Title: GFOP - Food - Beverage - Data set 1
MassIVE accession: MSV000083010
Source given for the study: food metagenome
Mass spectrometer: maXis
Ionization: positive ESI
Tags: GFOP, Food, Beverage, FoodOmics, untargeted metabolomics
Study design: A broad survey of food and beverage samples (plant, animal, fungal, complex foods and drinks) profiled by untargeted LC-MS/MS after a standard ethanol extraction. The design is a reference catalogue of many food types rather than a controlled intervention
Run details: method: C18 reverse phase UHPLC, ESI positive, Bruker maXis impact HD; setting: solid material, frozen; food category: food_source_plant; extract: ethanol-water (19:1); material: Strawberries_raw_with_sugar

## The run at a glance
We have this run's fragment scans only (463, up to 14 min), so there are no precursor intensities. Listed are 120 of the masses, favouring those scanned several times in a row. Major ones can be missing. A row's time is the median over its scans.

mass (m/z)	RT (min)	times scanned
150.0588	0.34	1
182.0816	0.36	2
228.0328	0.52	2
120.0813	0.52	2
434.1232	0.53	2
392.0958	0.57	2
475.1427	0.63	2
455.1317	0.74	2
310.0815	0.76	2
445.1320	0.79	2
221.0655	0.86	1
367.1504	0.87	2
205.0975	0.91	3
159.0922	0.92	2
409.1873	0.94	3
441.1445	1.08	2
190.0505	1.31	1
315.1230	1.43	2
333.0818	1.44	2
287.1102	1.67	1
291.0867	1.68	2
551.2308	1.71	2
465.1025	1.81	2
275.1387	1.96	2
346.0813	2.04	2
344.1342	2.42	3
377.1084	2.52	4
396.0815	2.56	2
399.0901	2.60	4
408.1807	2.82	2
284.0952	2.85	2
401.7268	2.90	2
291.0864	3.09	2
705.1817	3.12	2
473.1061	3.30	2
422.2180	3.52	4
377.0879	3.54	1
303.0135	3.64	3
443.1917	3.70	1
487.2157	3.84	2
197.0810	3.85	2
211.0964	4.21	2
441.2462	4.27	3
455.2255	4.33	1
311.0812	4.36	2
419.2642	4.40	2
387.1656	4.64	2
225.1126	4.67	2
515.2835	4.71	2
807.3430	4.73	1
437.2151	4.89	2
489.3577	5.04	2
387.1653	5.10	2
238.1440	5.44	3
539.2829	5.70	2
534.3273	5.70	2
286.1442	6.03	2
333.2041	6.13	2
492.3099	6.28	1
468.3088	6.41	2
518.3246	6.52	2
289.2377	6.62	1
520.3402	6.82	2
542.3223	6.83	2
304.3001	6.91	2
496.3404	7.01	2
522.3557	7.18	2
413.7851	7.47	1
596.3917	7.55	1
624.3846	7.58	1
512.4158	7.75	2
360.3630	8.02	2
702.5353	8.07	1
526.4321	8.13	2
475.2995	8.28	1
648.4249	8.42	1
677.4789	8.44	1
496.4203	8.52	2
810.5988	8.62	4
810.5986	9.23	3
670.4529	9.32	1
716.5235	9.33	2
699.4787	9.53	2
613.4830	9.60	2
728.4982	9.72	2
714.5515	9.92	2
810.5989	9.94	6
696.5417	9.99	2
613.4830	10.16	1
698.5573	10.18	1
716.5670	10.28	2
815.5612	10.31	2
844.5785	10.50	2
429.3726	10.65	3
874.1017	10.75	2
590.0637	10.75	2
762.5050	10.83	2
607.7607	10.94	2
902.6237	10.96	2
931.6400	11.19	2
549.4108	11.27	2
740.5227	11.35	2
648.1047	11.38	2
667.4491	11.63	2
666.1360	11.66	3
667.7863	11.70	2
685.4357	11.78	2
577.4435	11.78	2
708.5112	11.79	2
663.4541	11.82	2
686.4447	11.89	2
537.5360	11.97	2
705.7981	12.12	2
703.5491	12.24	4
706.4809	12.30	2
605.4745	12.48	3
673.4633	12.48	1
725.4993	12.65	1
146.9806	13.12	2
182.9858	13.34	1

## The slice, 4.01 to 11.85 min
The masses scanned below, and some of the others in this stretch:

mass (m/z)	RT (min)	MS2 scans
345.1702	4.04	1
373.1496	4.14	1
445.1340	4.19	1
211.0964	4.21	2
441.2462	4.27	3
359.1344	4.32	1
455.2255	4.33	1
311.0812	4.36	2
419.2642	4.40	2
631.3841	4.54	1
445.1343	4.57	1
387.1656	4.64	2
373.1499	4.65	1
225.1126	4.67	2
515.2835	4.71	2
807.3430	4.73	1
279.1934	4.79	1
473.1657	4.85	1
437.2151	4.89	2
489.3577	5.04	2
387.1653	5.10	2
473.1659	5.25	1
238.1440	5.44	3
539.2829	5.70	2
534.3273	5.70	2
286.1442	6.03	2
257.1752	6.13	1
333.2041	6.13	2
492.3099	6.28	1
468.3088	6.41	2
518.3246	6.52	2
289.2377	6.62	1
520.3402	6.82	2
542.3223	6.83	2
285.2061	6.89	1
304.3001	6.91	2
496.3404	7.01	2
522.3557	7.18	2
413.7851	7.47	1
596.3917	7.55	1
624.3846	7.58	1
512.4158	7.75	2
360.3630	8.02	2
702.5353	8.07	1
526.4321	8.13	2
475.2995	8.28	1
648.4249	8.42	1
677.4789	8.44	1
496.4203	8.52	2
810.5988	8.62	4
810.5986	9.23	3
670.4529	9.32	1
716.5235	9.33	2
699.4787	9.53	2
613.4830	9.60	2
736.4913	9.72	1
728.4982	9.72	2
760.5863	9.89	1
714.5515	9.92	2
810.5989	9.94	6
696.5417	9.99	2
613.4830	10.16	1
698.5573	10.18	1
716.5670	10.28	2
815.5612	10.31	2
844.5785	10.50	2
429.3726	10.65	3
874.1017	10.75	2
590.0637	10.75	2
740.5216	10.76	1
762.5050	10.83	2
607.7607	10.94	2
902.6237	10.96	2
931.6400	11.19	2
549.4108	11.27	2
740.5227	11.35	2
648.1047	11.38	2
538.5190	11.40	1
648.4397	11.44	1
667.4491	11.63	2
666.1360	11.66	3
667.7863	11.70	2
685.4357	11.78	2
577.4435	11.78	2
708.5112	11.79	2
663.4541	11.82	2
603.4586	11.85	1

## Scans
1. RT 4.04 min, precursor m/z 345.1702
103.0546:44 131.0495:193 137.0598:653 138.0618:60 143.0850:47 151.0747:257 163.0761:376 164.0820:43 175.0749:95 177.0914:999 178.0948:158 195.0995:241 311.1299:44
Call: Likely formula C20H24O5 ([M+H]+, ion C20H25O5+). A better scan would help confirm this. Confidence 0.72.
Possible structures (probability): 3,4-Divanillyltetrahydrofuran, COc1cc(CC2COCC2Cc2ccc(O)c(OC)c2)ccc1O as [M+H]+, p=0.36 | Secoisolariciresinol, COc1cc(CC(CO)C(CO)Cc2ccc(O)c(OC)c2)ccc1O as [M+H-H2O]+, p=0.13 | C=C(Cc1ccc(O)c(OC)c1)C(CO)Cc1ccc(O)c(OC)c1 as [M+H]+, p=0.05 | CC=Cc1cc(OC)c(O)c(C(CO)Cc2ccc(O)c(OC)c2)c1 as [M+H]+, p=0.03 | other, p=0.43
Peaks: 103.0546: C8H7+ | 131.0495: C9H7O+ | 137.0598: C8H9O2+ | 143.0850: C11H11+ | 163.0761: C10H11O2+ (loss of C10H14O3) | 177.0914: C11H13O2+ (loss of C9H12O3) | 311.1299: C19H19O4+

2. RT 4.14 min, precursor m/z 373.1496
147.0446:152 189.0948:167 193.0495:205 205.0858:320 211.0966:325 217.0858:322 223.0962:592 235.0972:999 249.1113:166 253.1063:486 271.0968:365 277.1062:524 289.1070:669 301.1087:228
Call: Likely formula C17H24O9 ([M+H]+, ion C17H25O9+). Confidence 0.96.
Possible structures for C17H24O9 [M+H]+ (probability): CC(C)CC(=O)c1c(O)cc(O)c(C2OC(CO)C(O)C(O)C2O)c1O (in silico), p=0.10 | CCC(C)C(=O)c1c(O)cc(O)c(C2OC(CO)C(O)C(O)C2O)c1O (in silico), p=0.06 | other, p=0.84
Peaks: 147.0446: C9H7O2+ | 193.0495: C10H9O4+ (loss of C7H16O5) | 205.0858: C12H13O3+ (loss of C5H12O6) | 211.0966: C11H15O4+ (loss of C6H10O5) | 223.0962: C12H15O4+ (loss of C5H10O5) | 235.0972: C13H15O4+ (loss of C4H10O5) | 271.0968: C16H15O4+ | 289.1070: C16H17O5+ | 301.1087: C17H17O5+

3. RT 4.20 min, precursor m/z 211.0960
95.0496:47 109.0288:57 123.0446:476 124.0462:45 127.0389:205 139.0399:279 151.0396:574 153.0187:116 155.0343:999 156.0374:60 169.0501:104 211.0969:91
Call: Likely formula C11H14O4 ([M+H]+, ion C11H15O4+). Confidence 1.00. Likely class: Organooxygen compounds.
Possible structures for C11H14O4 [M+H]+ (probability): phlorisovalerophenone, CC(C)CC(=O)c1c(O)cc(O)cc1O, p=0.33 | other, p=0.67
Peaks: 95.0496: C6H7O+ (loss of C5H8O3) | 109.0288: C6H5O2+ (loss of C5H10O2) | 123.0446: C7H7O2+ (loss of C4H8O2) | 127.0389: C6H7O3+ (loss of C5H8O) | 139.0399: C7H7O3+ (loss of C4H8O) | 151.0396: C8H7O3+ (loss of C3H8O) | 153.0187: C7H5O4+ (loss of C4H10) | 155.0343: C7H7O4+ (loss of C4H8) | 169.0501: C8H9O4+ (loss of C3H6) | 211.0969: precursor

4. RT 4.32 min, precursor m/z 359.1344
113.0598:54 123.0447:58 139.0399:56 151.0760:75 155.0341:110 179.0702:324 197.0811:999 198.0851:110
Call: Likely formula C16H22O9 ([M+H]+, ion C16H23O9+). Confidence 0.99. Likely class: Organooxygen compounds.
Peaks: 113.0598: C6H9O2+ | 123.0447: C7H7O2+ | 139.0399: C7H7O3+ | 151.0760: C9H11O2+ | 155.0341: C7H7O4+ | 179.0702: C10H11O3+ (loss of C6H12O6) | 197.0811: C10H13O4+ (loss of C6H10O5)

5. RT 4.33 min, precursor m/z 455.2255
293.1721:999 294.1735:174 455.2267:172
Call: Likely formula C21H36O9 ([M+Na]+, ion C21H36NaO9+). Confidence 0.94.
Possible structures for C21H36O9 [M+Na]+ (probability): Glucosyl (2E,6E,10x)-10,11-dihydroxy-2,6-farnesadienoate, CC(=CC(=O)OC1OC(CO)C(O)C(O)C1O)CCC=C(C)CCC(O)C(C)(C)O, p=0.16 | other, p=0.84
Peaks: 293.1721: C15H26NaO4+ (loss of C6H10O5) | 455.2267: precursor

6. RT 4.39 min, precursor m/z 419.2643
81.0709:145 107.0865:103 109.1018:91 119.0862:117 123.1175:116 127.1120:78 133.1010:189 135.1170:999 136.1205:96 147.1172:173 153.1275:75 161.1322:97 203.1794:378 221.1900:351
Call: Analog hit: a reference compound | CC(O)CCC1C(COC2OC(CO)C(O)C(O)C2O)CC(O)CC1(C)C | [M+H]+ | delta +26.0157 | +C2H2. So [M+H]+ of C21H38O8. The formula is firmer than the structure.
Peaks: 81.0709: C6H9+ | 107.0865: C8H11+ | 109.1018: C8H13+ | 119.0862: C9H11+ | 123.1175: C9H15+ | 133.1010: C10H13+ | 135.1170: C10H15+ | 147.1172: C11H15+ | 161.1322: C12H17+ | 203.1794: C15H23+ | 221.1900: C15H25O+ (loss of C6H14O7)

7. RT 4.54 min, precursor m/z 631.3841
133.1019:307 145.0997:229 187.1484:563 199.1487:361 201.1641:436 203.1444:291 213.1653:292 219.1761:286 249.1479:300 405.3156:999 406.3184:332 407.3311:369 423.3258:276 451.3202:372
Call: Ion formula C36H55O9+; adduct and structure open. Confidence 0.97.
Peaks: 133.1019: C10H13+ | 187.1484: C14H19+ | 199.1487: C15H19+ | 201.1641: C15H21+ | 203.1444: C14H19O+ | 213.1653: C16H21+ | 405.3156: C29H41O+ | 407.3311: C29H43O+ | 423.3258: C29H43O2+

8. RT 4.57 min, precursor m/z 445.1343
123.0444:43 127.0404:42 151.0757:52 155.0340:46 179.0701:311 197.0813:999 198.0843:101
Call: Likely formula C19H24O12 ([M+H]+, ion C19H25O12+). Confidence 0.87.
Peaks: 123.0444: C7H7O2+ | 151.0757: C9H11O2+ | 155.0340: C7H7O4+ | 179.0701: C10H11O3+ | 197.0813: C10H13O4+

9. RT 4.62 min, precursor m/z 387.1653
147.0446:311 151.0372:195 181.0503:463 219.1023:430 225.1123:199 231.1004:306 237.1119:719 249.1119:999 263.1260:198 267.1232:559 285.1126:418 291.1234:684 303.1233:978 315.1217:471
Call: Likely formula C18H26O9 ([M+H]+, ion C18H27O9+). Confidence 0.99.
Possible structures for C18H26O9 [M+H]+ (probability): CC(C)CCC(=O)c1c(O)cc(O)c(C2OC(CO)C(O)C(O)C2O)c1O (in silico), p=0.08 | CCCCCC(=O)c1c(O)cc(O)c(C2OC(CO)C(O)C(O)C2O)c1O (in silico), p=0.03 | other, p=0.89
Peaks: 147.0446: C9H7O2+ | 181.0503: C9H9O4+ | 219.1023: C13H15O3+ (loss of C5H12O6) | 225.1123: C12H17O4+ (loss of C6H10O5) | 237.1119: C13H17O4+ (loss of C5H10O5) | 249.1119: C14H17O4+ (loss of C4H10O5) | 267.1232: C14H19O5+ (loss of C4H8O4) | 285.1126: C17H17O4+ | 291.1234: C16H19O5+ | 303.1233: C17H19O5+

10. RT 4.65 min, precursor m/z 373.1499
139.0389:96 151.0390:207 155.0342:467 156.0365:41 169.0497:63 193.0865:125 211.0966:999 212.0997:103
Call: Likely formula C17H24O9 ([M+H]+, ion C17H25O9+). Confidence 0.99. Likely class: Organooxygen compounds.
Possible structures for C17H24O9 [M+H]+ (probability): 1-[(3-methylbutanoyl)phloroglucinyl]-glucopyranoside, CC(C)CC(=O)c1c(O)cc(O)cc1OC1OC(CO)C(O)C(O)C1O, p=0.07 | CC(C)CC(=O)c1c(O)cc(OC2OC(CO)C(O)C(O)C2O)cc1O (in silico), p=0.05 | multifidol glucoside, CCC(C)C(=O)c1c(O)cc(O)cc1OC1OC(CO)C(O)C(O)C1O, p=0.04 | other, p=0.84
Peaks: 139.0389: C7H7O3+ | 151.0390: C8H7O3+ | 155.0342: C7H7O4+ | 169.0497: C8H9O4+ | 193.0865: C11H13O3+ (loss of C6H12O6) | 211.0966: C11H15O4+ (loss of C6H10O5)

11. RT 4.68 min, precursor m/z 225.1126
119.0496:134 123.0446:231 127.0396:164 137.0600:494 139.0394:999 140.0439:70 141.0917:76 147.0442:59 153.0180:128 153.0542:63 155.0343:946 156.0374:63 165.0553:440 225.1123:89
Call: Ion formula C12H17O4+; adduct and structure open. Confidence 1.00. Likely class: Organooxygen compounds.
Peaks: 119.0496: C8H7O+ (loss of C4H10O3) | 123.0446: C7H7O2+ (loss of C5H10O2) | 127.0396: C6H7O3+ (loss of C6H10O) | 137.0600: C8H9O2+ (loss of C4H8O2) | 139.0394: C7H7O3+ (loss of C5H10O) | 141.0917: C8H13O2+ (loss of C4H4O2) | 147.0442: C9H7O2+ | 153.0180: C7H5O4+ (loss of C5H12) | 153.0542: C8H9O3+ (loss of C4H8O) | 155.0343: C7H7O4+ (loss of C5H10) | 165.0553: C9H9O3+ (loss of C3H8O) | 225.1123: precursor

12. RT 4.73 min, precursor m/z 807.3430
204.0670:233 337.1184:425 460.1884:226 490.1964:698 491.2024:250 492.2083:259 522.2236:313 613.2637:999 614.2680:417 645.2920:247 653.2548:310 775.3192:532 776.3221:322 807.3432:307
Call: [M+H]+ of C41H50N4O13; a weak lead is C=CC1=C(C)C(Cc2[nH]c(C3c4[nH]c(Cc5[nH]c(C=O)c(C)c5CCOC5OC(CO)C(O)C(O)C5O)c(C)c4C(=O)C3C(=O)OC)c(CCC(=O)O)c2C)NC1=O or something close to it. Confidence 0.61. Likely class: Tetrapyrroles and derivatives.
Peaks: 204.0670: C11H10NO3+ | 337.1184: C19H17N2O4+ | 460.1884: C26H26N3O5+ | 490.1964: C24H30N2O9+• | 492.2083: C21H34NO12+ | 522.2236: C28H32N3O7+ | 775.3192: C40H47N4O12+ (loss of CH4O) | 807.3432: precursor

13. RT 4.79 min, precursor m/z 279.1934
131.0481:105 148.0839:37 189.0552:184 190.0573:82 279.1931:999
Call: Best ion formula, uncertain: C15H28NaO3+. A better scan would help confirm this.

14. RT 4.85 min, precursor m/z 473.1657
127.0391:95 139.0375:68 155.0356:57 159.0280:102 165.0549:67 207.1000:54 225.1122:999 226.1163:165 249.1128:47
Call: Likely formula C21H28O12 ([M+H]+, ion C21H29O12+). Confidence 0.95. Likely class: Organooxygen compounds.
Peaks: 127.0391: C6H7O3+ | 165.0549: C9H9O3+ | 225.1122: C12H17O4+ | 249.1128: C14H17O4+

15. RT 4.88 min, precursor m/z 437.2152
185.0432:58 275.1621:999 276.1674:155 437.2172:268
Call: Likely formula C21H34O8 ([M+Na]+, ion C21H34NaO8+). Confidence 0.97.
Peaks: 185.0432: C6H10NaO5+ | 275.1621: C15H24NaO3+ (loss of C6H10O5) | 437.2172: precursor

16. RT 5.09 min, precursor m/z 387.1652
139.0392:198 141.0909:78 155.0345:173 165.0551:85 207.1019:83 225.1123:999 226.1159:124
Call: Likely formula C18H26O9 ([M+H]+, ion C18H27O9+). Confidence 0.98. Likely class: Organooxygen compounds.
Peaks: 139.0392: C7H7O3+ | 141.0909: C8H13O2+ | 155.0345: C7H7O4+ | 165.0551: C9H9O3+ | 207.1019: C12H15O3+ (loss of C6H12O6) | 225.1123: C12H17O4+ (loss of C6H10O5)

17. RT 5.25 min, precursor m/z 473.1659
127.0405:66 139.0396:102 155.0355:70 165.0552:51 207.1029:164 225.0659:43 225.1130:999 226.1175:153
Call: Ion formula C21H29O12+; adduct and structure open. Confidence 0.98. Likely class: Organooxygen compounds.
Peaks: 139.0396: C7H7O3+ | 165.0552: C9H9O3+ | 207.1029: C12H15O3+ | 225.1130: C12H17O4+

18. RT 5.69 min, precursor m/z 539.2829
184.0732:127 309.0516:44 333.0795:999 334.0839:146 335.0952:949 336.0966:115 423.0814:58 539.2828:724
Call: Likely formula C26H44O10 ([M+Na]+, ion C26H44NaO10+). Confidence 0.98. Likely class: Prenol lipids.
Possible structures for C26H44O10 [M+Na]+ (probability): CC1CCC(C(C)(C)OC2OC(COC3OCC(O)C(O)C3O)C(O)C(O)C2O)CC2=C1CCC2C, p=0.18 | C=CC(C)(CCC=C(C)CCC=C(C)C)OC1OC(COC2OCC(O)C(O)C2O)C(O)C(O)C1O (in silico), p=0.17 | other, p=0.65
Peaks: 333.0795: C11H18NaO10+ | 335.0952: C11H20NaO10+ | 539.2828: precursor

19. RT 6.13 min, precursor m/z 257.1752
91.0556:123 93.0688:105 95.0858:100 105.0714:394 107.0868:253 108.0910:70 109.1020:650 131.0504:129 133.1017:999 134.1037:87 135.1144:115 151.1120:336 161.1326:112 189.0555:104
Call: Best ion formula, uncertain: C14H25O4+. This spectrum alone may not be enough to confirm it. Confidence 0.79.
Peaks: 95.0858: C7H11+ (loss of C7H14O4) | 107.0868: C8H11+ (loss of C6H14O4) | 109.1020: C8H13+ (loss of C6H12O4) | 131.0504: C9H7O+ | 133.1017: C10H13+ | 151.1120: C10H15O+ (loss of C4H10O3) | 161.1326: C12H17+

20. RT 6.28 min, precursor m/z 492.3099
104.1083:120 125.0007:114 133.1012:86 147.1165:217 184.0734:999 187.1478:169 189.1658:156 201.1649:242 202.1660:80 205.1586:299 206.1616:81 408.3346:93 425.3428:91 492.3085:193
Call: Level 3: LPC 16:2 | C24H46NO7P | [M+H]+.
Peaks: 125.0007: C2H6O4P+ | 133.1012: C10H13+ | 147.1165: C11H15+ | 184.0734: C5H15NO4P+ | 187.1478: C14H19+ | 201.1649: C15H21+ | 205.1586: C14H21O+ | 492.3085: precursor

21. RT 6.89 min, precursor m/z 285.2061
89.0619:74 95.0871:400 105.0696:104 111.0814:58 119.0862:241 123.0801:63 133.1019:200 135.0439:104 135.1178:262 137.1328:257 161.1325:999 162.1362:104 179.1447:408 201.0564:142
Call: Best ion formula, uncertain: C16H29O4+. Some main peaks are unassigned, so the spectrum may be mixed.

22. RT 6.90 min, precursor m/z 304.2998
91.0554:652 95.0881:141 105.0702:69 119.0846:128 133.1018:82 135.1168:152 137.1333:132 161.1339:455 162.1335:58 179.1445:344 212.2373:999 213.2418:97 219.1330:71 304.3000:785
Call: Ion formula C21H38N+; adduct and structure open. Confidence 1.00. Likely class: Benzene and substituted derivatives.
Peaks: 91.0554: C7H7+ | 105.0702: C8H9+ (loss of C13H29N) | 133.1018: C10H13+ (loss of C11H25N) | 135.1168: C10H15+ (loss of C11H23N) | 137.1333: C10H17+ (loss of C11H21N) | 161.1339: C12H17+ (loss of C9H21N) | 212.2373: C14H30N+ (loss of C7H8) | 304.3000: precursor

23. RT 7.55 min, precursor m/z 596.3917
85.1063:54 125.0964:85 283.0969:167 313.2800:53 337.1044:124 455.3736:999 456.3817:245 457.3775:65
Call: Best ion formula, uncertain: C29H59NO9P+. Confidence 0.72.
Peaks: 125.0964: C8H13O+ | 455.3736: C27H51O5+ (loss of C2H8NO4P)

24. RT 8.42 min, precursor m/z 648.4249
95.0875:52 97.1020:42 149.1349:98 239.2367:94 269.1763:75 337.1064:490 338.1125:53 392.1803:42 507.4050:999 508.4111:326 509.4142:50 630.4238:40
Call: Ion formula C33H63NO9P+; adduct and structure open. Confidence 0.98. Likely class: Glycerophospholipids.
Peaks: 97.1020: C7H13+ | 239.2367: C16H31O+ | 269.1763: C15H25O4+ | 337.1064: C13H22O8P+ | 507.4050: C31H55O5+ (loss of C2H8NO4P)

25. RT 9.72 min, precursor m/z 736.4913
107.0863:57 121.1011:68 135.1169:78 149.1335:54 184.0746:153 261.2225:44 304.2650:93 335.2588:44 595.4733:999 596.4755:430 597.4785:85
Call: Ion formula C41H71NO8P+; adduct and structure open. Confidence 1.00. Likely class: Glycerophospholipids.
Peaks: 107.0863: C8H11+ | 121.1011: C9H13+ | 135.1169: C10H15+ | 149.1335: C11H17+ | 184.0746: C5H15NO4P+ | 261.2225: C18H29O+ | 304.2650: C20H34NO+ | 335.2588: C21H35O3+ | 595.4733: C39H63O4+ (loss of C2H8NO4P)

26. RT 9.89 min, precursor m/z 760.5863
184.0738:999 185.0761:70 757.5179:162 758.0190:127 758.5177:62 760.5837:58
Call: [M+H]+ of PC 34:1, C42H82NO8P (rule-based lipid annotation). Sum composition; the individual chains are not resolved.
Peaks: 184.0738: C5H15NO4P+ | 760.5837: precursor

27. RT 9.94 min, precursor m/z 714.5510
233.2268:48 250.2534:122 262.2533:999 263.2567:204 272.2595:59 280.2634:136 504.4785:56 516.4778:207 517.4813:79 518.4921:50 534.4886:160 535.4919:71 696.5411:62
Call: A weak lead: HexCer 34:2;O3, C40H75NO9, [M+H]+. Confidence 0.53.
Peaks: 233.2268: C17H29+ | 250.2534: C17H32N+ | 262.2533: C18H32N+ | 272.2595: C16H34NO2+ | 280.2634: C18H34NO+ | 504.4785: C33H62NO2+ | 516.4778: C34H62NO2+ (loss of C6H14O7) | 534.4886: C34H64NO3+ (loss of C6H12O6) | 696.5411: C40H74NO8+ (loss of H2O)

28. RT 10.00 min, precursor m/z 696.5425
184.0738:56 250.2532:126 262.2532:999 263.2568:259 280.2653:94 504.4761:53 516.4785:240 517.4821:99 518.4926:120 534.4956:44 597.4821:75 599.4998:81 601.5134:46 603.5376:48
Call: Comes out with scan 27, and the two masses fit one molecule, C40H75NO9, as [M+H]+ there and [M+H-H2O]+ here. So this ion is probably C40H74NO8+.
Peaks: 250.2532: C17H32N+ | 262.2532: C18H32N+ | 280.2653: C18H34NO+ | 516.4785: C34H62NO2+ (loss of C6H12O6) | 518.4926: C34H64NO2+ (loss of C6H10O6) | 603.5376: C39H71O4+ (loss of CH3NO4)

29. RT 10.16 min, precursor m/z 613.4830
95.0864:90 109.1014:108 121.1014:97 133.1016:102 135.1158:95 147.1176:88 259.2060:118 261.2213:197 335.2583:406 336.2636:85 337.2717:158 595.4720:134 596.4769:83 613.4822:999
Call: Likely formula C39H64O5 ([M+H]+, ion C39H65O5+). Confidence 0.94. Likely class: Glycerolipids.
Peaks: 95.0864: C7H11+ | 109.1014: C8H13+ | 121.1014: C9H13+ | 133.1016: C10H13+ | 147.1176: C11H15+ | 259.2060: C18H27O+ | 261.2213: C18H29O+ | 335.2583: C21H35O3+ | 595.4720: C39H63O4+ (loss of H2O) | 613.4822: precursor

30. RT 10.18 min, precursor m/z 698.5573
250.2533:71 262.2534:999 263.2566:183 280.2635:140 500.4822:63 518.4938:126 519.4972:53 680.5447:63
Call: Likely formula C40H75NO8 ([M+H]+, ion C40H76NO8+). Confidence 0.99. Likely class: Sphingolipids.
Peaks: 250.2533: C17H32N+ | 262.2534: C18H32N+ | 280.2635: C18H34NO+ | 518.4938: C34H64NO2+ (loss of C6H12O6)

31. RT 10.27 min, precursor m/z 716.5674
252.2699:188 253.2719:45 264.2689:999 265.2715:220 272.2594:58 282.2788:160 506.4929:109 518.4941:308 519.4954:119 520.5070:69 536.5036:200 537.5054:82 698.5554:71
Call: [M+H]+ of HexCer 34:1;O3, C40H77NO9; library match, given at the level the spectrum supports. Compound class: hexosylceramide.
Peaks: 252.2699: C17H34N+ | 264.2689: C18H34N+ | 272.2594: C16H34NO2+ | 506.4929: C33H64NO2+ | 536.5036: C34H66NO3+ (loss of C6H12O6)

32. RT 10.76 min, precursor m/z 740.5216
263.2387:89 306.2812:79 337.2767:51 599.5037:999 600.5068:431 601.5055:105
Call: [M+H]+ of PE 36:4, C41H74NO8P (rule-based lipid annotation). Sum composition; the individual chains are not resolved.
Peaks: 263.2387: C18H31O+ | 306.2812: C20H36NO+ | 599.5037: C39H67O4+ (loss of C2H8NO4P)

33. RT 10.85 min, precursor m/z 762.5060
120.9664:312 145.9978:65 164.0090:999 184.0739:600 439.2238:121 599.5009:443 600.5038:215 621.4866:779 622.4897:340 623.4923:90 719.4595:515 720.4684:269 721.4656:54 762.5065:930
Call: Comes out with scan 32, and the two masses fit one molecule, C41H74NO8P, as [M+H]+ there and [M+Na]+ here. So this ion is probably C41H74NNaO8P+.
Peaks: 145.9978: C2H6NNaO3P+ | 164.0090: C2H8NNaO4P+ | 439.2238: C21H37NaO6P+ | 599.5009: C37H68NaO4+ (loss of C4H6NO4P) | 621.4866: C39H66NaO4+ (loss of C2H8NO4P) | 762.5065: precursor

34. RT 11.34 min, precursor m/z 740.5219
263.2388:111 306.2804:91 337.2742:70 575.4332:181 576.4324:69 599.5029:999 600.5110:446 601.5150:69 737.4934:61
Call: Level 3: PE 36:4 | C41H74NO8P | [M+H]+. Only the total of carbons and double bonds is known.
Peaks: 263.2388: C18H31O+ | 306.2804: C20H36NO+ | 337.2742: C21H37O3+ | 599.5029: C39H67O4+ (loss of C2H8NO4P) | 600.5110: C35H71NO4P+ (loss of C6H4O4)

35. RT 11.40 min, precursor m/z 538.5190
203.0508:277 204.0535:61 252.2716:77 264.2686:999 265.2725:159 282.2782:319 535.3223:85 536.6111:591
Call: Fragments are those of a ceramide. Mass fits Cer 18:1;O2/16:0, C34H67NO3, as [M+H]+. Double-bond positions are not determined.
Peaks: 264.2686: C18H34N+

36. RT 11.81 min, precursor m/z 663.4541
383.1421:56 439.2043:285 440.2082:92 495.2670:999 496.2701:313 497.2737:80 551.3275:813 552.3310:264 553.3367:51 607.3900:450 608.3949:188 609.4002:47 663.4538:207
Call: [M+H]+, C42H63O4P, CC(C)(C)c1ccc(OP(=O)(Oc2ccc(C(C)(C)C)cc2C(C)(C)C)Oc2ccc(C(C)(C)C)cc2C(C)(C)C)c(C(C)(C)C)c1, Tris(2,4-di-tert-butylphenyl)phosphate [level 2]. (Organic acids and derivatives > Organic phosphoric acids and derivatives).
Peaks: 383.1421: C22H24O4P+ | 439.2043: C26H32O4P+ | 495.2670: C30H40O4P+ (loss of C12H24) | 663.4538: precursor

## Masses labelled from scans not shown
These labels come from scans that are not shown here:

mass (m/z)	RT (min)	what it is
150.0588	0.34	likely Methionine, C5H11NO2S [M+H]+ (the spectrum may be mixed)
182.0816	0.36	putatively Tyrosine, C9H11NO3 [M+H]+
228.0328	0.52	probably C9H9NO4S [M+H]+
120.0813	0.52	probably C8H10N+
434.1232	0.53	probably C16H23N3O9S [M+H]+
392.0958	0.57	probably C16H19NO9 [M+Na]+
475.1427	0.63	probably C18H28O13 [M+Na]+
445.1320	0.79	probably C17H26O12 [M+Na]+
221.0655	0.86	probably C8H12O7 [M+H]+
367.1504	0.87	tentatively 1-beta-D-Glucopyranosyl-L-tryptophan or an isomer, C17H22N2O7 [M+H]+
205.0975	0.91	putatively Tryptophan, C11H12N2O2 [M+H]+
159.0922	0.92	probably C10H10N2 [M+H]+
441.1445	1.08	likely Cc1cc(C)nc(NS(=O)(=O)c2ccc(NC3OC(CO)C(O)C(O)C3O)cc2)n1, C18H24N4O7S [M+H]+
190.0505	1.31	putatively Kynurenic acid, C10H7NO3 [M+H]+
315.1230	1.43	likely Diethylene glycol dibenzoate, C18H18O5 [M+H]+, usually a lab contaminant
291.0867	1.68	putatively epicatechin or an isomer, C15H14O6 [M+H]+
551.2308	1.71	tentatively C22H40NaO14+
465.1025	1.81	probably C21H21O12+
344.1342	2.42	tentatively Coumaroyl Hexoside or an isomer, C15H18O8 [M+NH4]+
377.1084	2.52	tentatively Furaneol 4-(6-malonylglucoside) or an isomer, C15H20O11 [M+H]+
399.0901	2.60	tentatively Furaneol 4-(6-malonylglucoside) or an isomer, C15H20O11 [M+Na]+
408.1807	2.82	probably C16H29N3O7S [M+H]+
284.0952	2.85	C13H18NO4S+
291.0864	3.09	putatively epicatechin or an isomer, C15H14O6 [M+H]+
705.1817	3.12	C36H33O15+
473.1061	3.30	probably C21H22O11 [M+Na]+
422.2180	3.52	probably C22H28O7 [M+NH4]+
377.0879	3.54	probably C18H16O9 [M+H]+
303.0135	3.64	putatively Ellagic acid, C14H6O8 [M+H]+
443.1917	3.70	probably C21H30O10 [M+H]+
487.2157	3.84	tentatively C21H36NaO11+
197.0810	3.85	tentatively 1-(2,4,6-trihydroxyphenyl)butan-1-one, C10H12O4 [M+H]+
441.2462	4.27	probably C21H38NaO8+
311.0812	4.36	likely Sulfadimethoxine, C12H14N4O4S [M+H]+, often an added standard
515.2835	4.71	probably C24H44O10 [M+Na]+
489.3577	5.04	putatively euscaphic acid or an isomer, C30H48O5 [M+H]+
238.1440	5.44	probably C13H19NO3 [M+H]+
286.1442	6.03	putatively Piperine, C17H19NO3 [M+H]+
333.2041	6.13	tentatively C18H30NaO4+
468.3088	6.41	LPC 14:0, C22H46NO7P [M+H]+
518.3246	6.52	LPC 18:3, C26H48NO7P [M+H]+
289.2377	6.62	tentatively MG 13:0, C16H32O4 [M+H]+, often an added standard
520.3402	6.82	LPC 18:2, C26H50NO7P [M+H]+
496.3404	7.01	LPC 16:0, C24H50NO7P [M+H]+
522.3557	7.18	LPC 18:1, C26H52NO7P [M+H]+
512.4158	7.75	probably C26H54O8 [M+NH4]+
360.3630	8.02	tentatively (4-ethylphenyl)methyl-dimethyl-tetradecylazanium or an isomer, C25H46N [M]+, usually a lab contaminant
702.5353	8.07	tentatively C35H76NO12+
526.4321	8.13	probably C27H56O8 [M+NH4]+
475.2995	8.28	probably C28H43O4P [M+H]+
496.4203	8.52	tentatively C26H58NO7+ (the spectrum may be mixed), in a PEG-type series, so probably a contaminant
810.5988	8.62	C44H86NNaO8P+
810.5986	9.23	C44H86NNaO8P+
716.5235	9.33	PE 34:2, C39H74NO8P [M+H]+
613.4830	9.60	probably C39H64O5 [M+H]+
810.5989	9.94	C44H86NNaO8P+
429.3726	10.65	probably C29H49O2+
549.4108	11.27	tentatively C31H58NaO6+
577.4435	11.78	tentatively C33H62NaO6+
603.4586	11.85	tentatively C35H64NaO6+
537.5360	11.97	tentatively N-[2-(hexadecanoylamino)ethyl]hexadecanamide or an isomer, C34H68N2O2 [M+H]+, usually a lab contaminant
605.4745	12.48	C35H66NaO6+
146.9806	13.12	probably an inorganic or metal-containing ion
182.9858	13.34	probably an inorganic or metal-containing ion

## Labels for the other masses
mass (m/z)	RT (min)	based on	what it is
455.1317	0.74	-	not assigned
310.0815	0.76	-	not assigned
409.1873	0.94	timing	probably [2M+H]+ of the molecule that gives 205.0975 (putatively Tryptophan)
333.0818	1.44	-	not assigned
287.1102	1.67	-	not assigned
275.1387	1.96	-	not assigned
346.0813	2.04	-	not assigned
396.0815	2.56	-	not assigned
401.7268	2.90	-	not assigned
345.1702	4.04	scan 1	probably C20H24O5 [M+H]+
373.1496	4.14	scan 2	probably C17H24O9 [M+H]+
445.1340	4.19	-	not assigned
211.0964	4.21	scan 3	probably C11H14O4 [M+H]+
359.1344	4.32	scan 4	probably C16H22O9 [M+H]+
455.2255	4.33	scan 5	probably C21H36O9 [M+Na]+
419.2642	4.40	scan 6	probably C21H38O8 [M+H]+
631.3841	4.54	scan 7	C36H55O9+
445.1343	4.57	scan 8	probably C19H24O12 [M+H]+
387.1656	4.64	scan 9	probably C18H26O9 [M+H]+
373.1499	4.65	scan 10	probably C17H24O9 [M+H]+
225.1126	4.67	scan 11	C12H17O4+
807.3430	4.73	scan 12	tentatively C=CC1=C(C)C(Cc2[nH]c(C3c4[nH]c(Cc5[nH]c(C=O)c(C)c5CCOC5OC(CO)C(O)C(O)C5O)c(C)c4C(=O)C3C(=O)OC)c(CCC(=O)O)c2C)NC1=O or an isomer, C41H50N4O13 [M+H]+
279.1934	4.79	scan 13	tentatively C15H28NaO3+
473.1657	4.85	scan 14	probably C21H28O12 [M+H]+
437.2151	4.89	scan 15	probably C21H34O8 [M+Na]+
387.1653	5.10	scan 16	probably C18H26O9 [M+H]+
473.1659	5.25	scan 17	C21H29O12+
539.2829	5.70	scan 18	probably C26H44O10 [M+Na]+
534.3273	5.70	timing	probably [M+NH4]+ of the molecule that gives 539.2829 (C26H44O10)
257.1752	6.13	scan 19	tentatively C14H25O4+
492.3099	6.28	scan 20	LPC 16:2, C24H46NO7P [M+H]+
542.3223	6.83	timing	probably [M+Na]+ of the molecule that gives 520.3402 (LPC 18:2)
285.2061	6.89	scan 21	tentatively C16H29O4+ (the spectrum may be mixed)
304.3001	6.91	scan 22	C21H38N+
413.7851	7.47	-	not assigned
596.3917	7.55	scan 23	tentatively C29H59NO9P+
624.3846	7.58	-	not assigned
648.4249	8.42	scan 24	C33H63NO9P+
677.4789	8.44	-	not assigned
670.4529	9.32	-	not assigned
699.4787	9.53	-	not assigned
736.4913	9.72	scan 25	C41H71NO8P+
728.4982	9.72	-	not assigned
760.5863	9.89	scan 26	PC 34:1, C42H82NO8P [M+H]+
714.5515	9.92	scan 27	tentatively HexCer 34:2;O3, C40H75NO9 [M+H]+
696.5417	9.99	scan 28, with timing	probably [M+H-H2O]+ of the molecule that gives 714.5515 (tentatively HexCer 34:2;O3)
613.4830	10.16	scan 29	probably C39H64O5 [M+H]+
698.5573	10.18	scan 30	probably C40H75NO8 [M+H]+
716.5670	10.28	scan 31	putatively HexCer 34:1;O3, C40H77NO9 [M+H]+
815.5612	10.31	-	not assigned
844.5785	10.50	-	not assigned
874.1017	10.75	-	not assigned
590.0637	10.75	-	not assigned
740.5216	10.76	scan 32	PE 36:4, C41H74NO8P [M+H]+
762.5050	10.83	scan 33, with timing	probably [M+Na]+ of the molecule that gives 740.5216 (PE 36:4)
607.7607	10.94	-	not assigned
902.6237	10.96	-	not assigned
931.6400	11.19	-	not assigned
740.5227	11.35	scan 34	PE 36:4, C41H74NO8P [M+H]+
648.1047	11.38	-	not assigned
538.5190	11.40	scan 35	Cer 18:1;O2/16:0, C34H67NO3 [M+H]+
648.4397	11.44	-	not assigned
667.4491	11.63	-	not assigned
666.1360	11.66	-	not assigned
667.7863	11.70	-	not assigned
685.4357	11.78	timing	probably [M+Na]+ of the molecule that gives 663.4541 (putatively Tris(2,4-di-tert-butylphenyl)phosphate), usually a lab contaminant
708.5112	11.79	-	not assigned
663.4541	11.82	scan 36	putatively Tris(2,4-di-tert-butylphenyl)phosphate, C42H63O4P [M+H]+, usually a lab contaminant
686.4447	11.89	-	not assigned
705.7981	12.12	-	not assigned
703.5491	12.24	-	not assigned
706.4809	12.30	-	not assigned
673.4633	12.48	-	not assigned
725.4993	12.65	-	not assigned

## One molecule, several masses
- At 0.91 min, 2 masses probably come from one molecule, putatively Tryptophan (C11H12N2O2): 205.0975 [M+H]+ and 409.1873 [2M+H]+.
- At 5.70 min, 2 masses probably come from one molecule, C26H44O10: 539.2829 [M+Na]+ and 534.3273 [M+NH4]+.
- At 6.82 min, 2 masses probably come from one molecule, LPC 18:2 (C26H50NO7P): 520.3402 [M+H]+ and 542.3223 [M+Na]+.
- At 9.92 min, 2 masses probably come from one molecule, tentatively HexCer 34:2;O3 (C40H75NO9): 714.5515 [M+H]+ and 696.5417 [M+H-H2O]+.
- At 10.76 min, 2 masses probably come from one molecule, PE 36:4 (C41H74NO8P): 740.5216 [M+H]+ and 762.5050 [M+Na]+.
- At 11.82 min, 2 masses probably come from one molecule, putatively Tris(2,4-di-tert-butylphenyl)phosphate (C42H63O4P), usually a lab contaminant: 663.4541 [M+H]+ and 685.4357 [M+Na]+.